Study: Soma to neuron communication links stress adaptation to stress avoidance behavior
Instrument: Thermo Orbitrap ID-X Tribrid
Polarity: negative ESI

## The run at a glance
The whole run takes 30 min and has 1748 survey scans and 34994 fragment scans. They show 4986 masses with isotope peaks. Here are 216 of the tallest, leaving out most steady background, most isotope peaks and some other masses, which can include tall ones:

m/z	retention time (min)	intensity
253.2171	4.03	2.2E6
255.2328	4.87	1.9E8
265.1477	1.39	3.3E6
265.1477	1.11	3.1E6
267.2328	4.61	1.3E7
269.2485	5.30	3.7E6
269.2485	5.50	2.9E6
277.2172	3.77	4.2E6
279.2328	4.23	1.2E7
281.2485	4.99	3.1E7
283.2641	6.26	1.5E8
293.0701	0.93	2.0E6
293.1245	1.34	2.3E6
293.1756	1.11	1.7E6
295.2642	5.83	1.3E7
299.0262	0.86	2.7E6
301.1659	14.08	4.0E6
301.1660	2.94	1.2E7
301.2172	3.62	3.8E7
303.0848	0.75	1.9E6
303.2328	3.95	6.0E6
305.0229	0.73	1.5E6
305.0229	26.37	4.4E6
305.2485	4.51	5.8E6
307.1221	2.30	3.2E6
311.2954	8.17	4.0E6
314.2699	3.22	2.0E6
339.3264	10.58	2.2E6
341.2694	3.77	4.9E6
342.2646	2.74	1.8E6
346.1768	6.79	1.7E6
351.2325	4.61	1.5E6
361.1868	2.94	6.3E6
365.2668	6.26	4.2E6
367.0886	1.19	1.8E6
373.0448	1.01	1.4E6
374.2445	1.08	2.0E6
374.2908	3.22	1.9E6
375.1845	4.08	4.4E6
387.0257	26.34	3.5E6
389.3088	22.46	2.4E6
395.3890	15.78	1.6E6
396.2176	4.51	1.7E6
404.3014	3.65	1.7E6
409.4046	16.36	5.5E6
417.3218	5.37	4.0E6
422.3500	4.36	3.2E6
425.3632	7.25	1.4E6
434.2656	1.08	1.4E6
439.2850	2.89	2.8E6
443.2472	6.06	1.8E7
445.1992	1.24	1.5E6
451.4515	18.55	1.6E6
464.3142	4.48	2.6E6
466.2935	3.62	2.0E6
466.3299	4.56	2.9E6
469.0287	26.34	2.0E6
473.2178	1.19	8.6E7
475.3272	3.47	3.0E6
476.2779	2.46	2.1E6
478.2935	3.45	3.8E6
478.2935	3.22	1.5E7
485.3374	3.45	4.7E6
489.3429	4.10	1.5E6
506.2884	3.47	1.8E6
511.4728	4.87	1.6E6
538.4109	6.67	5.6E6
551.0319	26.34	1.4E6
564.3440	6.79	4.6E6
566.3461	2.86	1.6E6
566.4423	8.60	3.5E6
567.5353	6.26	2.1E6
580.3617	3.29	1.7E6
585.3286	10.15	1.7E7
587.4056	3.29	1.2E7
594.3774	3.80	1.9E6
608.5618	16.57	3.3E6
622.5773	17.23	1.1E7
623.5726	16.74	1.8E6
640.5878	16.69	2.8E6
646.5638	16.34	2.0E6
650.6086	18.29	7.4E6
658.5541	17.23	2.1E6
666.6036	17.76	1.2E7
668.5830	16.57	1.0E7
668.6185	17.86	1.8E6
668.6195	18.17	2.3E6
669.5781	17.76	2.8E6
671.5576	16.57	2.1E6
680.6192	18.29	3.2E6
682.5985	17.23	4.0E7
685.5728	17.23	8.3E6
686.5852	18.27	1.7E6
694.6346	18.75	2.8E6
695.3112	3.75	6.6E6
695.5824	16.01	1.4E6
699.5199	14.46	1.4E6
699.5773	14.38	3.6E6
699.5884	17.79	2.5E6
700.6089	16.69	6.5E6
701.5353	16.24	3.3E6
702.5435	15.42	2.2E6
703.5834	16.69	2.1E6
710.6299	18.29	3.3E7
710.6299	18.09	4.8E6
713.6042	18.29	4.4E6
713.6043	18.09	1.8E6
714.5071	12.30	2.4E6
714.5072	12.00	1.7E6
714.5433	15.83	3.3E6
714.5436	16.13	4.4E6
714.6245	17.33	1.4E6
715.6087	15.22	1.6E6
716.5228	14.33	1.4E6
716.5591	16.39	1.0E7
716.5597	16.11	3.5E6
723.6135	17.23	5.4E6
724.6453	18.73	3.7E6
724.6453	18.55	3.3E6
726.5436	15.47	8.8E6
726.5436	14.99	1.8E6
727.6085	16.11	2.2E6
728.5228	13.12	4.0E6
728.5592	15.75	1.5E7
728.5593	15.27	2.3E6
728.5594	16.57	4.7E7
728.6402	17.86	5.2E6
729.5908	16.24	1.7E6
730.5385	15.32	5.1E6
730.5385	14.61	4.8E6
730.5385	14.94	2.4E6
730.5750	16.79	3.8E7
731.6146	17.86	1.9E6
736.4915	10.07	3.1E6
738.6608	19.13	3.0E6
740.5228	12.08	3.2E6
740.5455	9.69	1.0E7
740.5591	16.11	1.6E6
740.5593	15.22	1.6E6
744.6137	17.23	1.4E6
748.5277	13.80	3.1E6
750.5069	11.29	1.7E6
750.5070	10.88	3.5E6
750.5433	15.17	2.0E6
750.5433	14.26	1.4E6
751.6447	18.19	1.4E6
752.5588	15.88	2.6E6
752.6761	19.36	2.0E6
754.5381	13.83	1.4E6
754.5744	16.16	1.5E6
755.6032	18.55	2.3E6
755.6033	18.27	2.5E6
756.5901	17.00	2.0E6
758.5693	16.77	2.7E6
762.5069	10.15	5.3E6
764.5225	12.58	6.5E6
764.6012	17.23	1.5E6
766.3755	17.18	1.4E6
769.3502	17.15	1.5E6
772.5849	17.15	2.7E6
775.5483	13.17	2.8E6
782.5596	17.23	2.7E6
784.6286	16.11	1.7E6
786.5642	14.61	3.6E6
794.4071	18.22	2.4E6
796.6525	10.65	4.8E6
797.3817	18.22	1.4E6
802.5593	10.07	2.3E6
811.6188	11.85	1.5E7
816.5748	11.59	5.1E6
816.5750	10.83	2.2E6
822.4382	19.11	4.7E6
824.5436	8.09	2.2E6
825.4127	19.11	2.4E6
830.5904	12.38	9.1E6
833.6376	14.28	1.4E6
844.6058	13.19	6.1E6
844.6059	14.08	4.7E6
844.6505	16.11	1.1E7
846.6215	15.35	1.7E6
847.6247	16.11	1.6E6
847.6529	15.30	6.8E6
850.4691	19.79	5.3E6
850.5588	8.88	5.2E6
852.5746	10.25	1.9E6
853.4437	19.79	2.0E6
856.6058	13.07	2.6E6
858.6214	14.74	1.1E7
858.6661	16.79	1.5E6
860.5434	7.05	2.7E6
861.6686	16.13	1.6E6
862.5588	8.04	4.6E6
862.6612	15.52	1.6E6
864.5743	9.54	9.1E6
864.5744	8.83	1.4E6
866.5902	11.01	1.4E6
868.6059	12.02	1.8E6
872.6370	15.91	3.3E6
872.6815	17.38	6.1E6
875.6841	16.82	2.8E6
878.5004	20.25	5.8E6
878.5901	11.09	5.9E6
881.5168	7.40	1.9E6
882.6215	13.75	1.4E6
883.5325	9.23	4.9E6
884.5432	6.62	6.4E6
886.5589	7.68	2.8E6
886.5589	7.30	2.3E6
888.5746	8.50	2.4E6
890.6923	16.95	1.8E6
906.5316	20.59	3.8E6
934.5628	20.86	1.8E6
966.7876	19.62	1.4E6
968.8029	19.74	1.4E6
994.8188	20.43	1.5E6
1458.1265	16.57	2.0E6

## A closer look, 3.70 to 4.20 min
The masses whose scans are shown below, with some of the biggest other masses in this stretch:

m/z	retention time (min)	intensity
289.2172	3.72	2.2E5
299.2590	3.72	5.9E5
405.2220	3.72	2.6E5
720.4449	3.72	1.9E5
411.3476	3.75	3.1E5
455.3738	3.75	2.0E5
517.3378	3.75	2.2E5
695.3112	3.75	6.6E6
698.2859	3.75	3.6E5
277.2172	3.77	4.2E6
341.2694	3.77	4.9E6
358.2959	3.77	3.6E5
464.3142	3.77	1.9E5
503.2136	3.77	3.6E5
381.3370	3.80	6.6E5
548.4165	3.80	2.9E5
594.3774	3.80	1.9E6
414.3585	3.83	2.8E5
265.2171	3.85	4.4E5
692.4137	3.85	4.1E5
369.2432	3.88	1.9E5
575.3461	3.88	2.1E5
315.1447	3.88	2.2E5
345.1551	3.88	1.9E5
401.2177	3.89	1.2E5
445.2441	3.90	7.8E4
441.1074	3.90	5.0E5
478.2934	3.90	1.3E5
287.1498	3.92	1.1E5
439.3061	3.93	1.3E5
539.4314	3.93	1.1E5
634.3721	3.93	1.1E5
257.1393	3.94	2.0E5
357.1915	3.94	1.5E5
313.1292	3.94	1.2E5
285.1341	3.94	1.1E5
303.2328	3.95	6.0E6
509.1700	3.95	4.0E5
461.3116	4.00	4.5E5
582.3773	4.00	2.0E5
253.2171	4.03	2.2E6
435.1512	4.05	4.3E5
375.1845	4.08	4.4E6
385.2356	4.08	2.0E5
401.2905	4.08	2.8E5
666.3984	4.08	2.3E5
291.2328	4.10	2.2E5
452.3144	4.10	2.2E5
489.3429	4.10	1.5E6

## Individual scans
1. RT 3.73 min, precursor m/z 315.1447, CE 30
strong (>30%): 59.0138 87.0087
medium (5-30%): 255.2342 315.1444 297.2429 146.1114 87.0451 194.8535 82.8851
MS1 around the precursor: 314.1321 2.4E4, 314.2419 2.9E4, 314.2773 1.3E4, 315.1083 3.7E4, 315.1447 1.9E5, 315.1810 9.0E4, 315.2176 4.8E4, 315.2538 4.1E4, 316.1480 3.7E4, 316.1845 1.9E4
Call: Ion formula probably C15H23O7-. This scan alone may not settle the call. Confidence 0.88. The spectrum may be mixed.
Peak formulas, by exact mass: 315.1444 precursor | 87.0451 C4H7O2- | 87.0087 C3H3O3- | 59.0138 C2H3O2-

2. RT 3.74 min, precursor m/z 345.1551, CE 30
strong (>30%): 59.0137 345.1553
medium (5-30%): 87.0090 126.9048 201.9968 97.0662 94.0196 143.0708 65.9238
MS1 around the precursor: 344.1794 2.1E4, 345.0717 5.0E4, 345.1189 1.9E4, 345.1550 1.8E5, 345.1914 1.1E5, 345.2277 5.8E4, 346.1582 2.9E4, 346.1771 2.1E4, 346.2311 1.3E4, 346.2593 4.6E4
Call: Ion formula probably C16H25O8-. Confidence 0.81. The spectrum may be mixed.
Peak formulas, by exact mass: 345.1553 precursor | 143.0708 C7H11O3- | 97.0662 C6H9O- | 87.0090 C3H3O3- | 59.0137 C2H3O2-

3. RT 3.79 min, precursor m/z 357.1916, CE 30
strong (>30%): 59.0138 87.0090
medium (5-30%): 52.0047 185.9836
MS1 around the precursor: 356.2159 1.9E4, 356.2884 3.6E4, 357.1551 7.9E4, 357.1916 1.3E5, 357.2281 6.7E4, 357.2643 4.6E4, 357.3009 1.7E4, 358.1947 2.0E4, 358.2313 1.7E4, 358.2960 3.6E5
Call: Ion formula C18H29O7-; adduct and structure open. Confidence 0.91.
Peak formulas, by exact mass: 87.0090 C3H3O3- | 59.0138 C2H3O2-

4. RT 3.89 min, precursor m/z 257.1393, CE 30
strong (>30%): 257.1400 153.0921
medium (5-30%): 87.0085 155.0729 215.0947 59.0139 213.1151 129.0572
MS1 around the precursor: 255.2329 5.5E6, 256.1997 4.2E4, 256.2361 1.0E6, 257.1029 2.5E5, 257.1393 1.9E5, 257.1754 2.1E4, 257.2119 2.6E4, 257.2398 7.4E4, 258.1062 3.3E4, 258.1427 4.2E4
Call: Ion formula C13H21O5-; adduct and structure open. This scan alone may not settle the call. Confidence 0.93. The spectrum may be mixed.
Peak formulas, by exact mass: 257.1400 precursor | 153.0921 C9H13O2- | 87.0085 C3H3O3- | 59.0139 C2H3O2-

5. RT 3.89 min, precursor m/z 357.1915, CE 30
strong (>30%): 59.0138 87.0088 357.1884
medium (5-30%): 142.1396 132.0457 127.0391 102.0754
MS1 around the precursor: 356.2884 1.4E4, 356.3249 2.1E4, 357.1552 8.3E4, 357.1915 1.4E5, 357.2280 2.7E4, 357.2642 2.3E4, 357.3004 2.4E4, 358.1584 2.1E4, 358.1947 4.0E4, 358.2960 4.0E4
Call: Ion formula probably C18H29O7-. Confidence 0.69. The spectrum may be mixed.
Peak formulas, by exact mass: 357.1884 precursor | 127.0391 C6H7O3- | 87.0088 C3H3O3- | 59.0138 C2H3O2-

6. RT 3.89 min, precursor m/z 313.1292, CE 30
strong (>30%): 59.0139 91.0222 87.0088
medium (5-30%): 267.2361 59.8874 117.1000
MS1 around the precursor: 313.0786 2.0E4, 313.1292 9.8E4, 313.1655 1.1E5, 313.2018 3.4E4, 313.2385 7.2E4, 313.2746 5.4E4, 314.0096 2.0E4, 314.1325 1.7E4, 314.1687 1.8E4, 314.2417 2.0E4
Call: Ion formula probably C15H21O7-. This scan alone may not settle the call. The spectrum may be mixed.

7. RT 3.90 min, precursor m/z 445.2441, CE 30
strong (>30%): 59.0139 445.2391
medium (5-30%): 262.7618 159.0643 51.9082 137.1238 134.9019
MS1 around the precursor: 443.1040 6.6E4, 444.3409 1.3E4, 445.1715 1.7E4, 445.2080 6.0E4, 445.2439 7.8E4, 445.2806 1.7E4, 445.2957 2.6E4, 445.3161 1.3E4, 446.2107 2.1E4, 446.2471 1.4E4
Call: Ion formula probably C22H37O9-. This scan alone may not settle the call. The spectrum may be mixed.

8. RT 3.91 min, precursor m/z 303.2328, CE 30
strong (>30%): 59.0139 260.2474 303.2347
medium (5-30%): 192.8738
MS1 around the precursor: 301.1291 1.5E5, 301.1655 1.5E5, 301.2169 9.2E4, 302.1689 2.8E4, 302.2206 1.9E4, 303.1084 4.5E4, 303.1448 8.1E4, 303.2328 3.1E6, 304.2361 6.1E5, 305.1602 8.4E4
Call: C20H31O2-; most likely C20H32O2 as [M-H]-. No structure assigned. This scan alone may not settle the call. Confidence 0.84.
Peak formulas, by exact mass: 303.2347 precursor | 59.0139 C2H3O2-

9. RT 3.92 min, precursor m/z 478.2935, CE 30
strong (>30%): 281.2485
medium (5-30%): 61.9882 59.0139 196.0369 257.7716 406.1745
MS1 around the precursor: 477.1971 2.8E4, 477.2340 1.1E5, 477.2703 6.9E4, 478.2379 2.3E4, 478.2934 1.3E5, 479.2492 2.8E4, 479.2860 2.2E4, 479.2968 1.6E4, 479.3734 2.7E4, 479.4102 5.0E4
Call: Fragments are those of a lysophosphatidylethanolamine. Mass fits LPE 18:1, C23H46NO7P, as [M-H]-. The chain is known only by its carbons and double bonds.
Peak formulas, by exact mass: 281.2485 C18H33O2- | 59.0139 C2H3O2-

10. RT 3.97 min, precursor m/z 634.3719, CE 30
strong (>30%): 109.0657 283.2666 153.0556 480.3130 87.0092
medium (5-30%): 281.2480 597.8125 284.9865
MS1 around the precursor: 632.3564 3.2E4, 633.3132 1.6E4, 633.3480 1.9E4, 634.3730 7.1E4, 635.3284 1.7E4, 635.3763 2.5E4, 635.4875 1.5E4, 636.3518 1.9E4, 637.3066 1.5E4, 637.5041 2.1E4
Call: No confident formula. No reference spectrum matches.

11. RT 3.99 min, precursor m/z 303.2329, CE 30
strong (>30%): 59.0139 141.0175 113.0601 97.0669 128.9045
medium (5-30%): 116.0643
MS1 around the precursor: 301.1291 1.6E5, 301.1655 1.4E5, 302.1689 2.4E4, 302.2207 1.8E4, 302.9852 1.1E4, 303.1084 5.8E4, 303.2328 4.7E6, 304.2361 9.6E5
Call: Ion formula C20H31O2-; adduct and structure open. This scan alone may not settle the call.

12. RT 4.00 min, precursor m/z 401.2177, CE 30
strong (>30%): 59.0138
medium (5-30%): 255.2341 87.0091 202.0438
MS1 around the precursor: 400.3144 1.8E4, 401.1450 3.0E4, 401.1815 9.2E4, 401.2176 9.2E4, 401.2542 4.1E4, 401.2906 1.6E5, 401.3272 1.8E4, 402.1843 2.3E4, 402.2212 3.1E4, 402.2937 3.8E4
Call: Ion formula probably C20H33O8-. Confidence 0.89. The spectrum may be mixed.
Peak formulas, by exact mass: 87.0091 C3H3O3- | 59.0138 C2H3O2-

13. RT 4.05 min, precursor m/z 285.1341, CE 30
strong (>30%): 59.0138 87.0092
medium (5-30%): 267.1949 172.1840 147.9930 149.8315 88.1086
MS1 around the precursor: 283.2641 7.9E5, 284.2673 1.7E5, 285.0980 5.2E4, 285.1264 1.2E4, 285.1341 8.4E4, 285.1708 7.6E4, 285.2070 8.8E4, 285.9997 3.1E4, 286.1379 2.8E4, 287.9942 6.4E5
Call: Ion formula probably C14H21O6-. The spectrum may be mixed.

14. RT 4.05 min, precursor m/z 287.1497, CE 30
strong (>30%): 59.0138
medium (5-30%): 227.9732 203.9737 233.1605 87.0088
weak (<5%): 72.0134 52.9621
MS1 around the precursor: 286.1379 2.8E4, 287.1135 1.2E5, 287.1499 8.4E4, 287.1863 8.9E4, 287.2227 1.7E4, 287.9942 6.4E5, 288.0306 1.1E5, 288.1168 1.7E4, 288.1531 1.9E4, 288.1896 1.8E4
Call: Ion formula probably C14H23O6-. Confidence 0.57. The spectrum may be mixed.
Peak formulas, by exact mass: 87.0088 C3H3O3- | 59.0138 C2H3O2-

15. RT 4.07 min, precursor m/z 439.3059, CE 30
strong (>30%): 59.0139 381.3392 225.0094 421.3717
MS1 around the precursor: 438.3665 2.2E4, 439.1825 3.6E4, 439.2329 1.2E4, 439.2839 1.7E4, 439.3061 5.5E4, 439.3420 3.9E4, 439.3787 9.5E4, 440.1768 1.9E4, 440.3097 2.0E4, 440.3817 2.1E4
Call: Ion formula probably C25H43O6-. This scan alone may not settle the call. The spectrum may be mixed.

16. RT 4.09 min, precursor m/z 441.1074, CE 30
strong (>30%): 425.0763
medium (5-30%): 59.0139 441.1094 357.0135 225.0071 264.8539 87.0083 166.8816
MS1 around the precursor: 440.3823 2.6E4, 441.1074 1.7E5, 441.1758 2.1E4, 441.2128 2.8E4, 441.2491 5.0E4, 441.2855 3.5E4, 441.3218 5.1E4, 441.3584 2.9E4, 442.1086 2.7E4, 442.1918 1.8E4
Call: Ranked ion formulas (unconfirmed): C16H25O12S- 0.28. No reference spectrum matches. The spectrum may be mixed.

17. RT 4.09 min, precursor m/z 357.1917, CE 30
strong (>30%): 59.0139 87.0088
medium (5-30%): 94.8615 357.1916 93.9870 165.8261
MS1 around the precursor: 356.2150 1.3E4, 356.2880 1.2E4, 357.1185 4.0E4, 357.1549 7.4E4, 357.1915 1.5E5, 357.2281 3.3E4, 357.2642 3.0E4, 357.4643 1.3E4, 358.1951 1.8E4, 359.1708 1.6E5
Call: Ion formula probably C18H29O7-. Confidence 0.69. The spectrum may be mixed.
Peak formulas, by exact mass: 357.1916 precursor | 87.0088 C3H3O3- | 59.0139 C2H3O2-

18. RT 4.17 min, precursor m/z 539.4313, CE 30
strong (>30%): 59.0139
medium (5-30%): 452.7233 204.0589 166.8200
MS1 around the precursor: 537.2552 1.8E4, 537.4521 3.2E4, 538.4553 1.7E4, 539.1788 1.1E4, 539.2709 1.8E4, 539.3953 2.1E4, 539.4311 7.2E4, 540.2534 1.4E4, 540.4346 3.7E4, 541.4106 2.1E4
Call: Ion formula probably C32H59O6-. This scan alone may not settle the call. Confidence 0.75.
Peak formulas, by exact mass: 59.0139 C2H3O2-

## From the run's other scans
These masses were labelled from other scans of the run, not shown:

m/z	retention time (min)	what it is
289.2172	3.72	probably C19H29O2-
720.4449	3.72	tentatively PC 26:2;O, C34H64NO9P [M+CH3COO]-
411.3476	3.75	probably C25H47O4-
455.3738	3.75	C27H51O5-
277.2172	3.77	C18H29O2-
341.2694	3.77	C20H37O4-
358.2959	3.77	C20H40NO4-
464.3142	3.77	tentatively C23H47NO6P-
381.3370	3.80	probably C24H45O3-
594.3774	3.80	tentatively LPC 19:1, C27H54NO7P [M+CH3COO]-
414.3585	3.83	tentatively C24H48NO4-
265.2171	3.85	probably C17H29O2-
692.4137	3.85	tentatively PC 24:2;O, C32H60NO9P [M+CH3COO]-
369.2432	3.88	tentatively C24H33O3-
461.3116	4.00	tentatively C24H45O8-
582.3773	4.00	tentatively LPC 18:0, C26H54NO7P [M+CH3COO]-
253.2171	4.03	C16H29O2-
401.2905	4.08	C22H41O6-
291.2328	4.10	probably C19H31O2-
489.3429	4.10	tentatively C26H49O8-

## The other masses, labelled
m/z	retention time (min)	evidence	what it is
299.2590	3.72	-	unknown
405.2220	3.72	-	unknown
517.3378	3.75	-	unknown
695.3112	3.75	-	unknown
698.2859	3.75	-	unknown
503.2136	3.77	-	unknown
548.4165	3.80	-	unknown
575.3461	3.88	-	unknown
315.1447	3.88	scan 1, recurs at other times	tentatively C15H23O7- (the spectrum may be mixed) (perhaps background, or a peak's tail)
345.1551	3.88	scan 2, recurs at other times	tentatively C16H25O8- (the spectrum may be mixed) (perhaps background, or a peak's tail)
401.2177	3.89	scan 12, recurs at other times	tentatively C20H33O8- (the spectrum may be mixed) (perhaps background, or a peak's tail)
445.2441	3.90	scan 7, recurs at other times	tentatively C22H37O9- (the spectrum may be mixed) (perhaps background, or a peak's tail)
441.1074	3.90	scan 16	unknown
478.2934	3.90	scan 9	LPE 18:1, C23H46NO7P [M-H]-
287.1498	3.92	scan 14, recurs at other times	tentatively C14H23O6- (the spectrum may be mixed) (perhaps background, or a peak's tail)
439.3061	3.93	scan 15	tentatively C25H43O6- (the spectrum may be mixed)
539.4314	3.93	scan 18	tentatively C32H59O6-
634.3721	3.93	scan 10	unknown
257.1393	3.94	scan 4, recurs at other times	probably C13H21O5- (the spectrum may be mixed) (perhaps background, or a peak's tail)
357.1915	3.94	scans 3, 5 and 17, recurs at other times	C18H29O7- (perhaps background, or a peak's tail)
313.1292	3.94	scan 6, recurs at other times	tentatively C15H21O7- (the spectrum may be mixed) (perhaps background, or a peak's tail)
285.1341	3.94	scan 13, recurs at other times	tentatively C14H21O6- (the spectrum may be mixed) (perhaps background, or a peak's tail)
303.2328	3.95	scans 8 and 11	probably C20H32O2 [M-H]-
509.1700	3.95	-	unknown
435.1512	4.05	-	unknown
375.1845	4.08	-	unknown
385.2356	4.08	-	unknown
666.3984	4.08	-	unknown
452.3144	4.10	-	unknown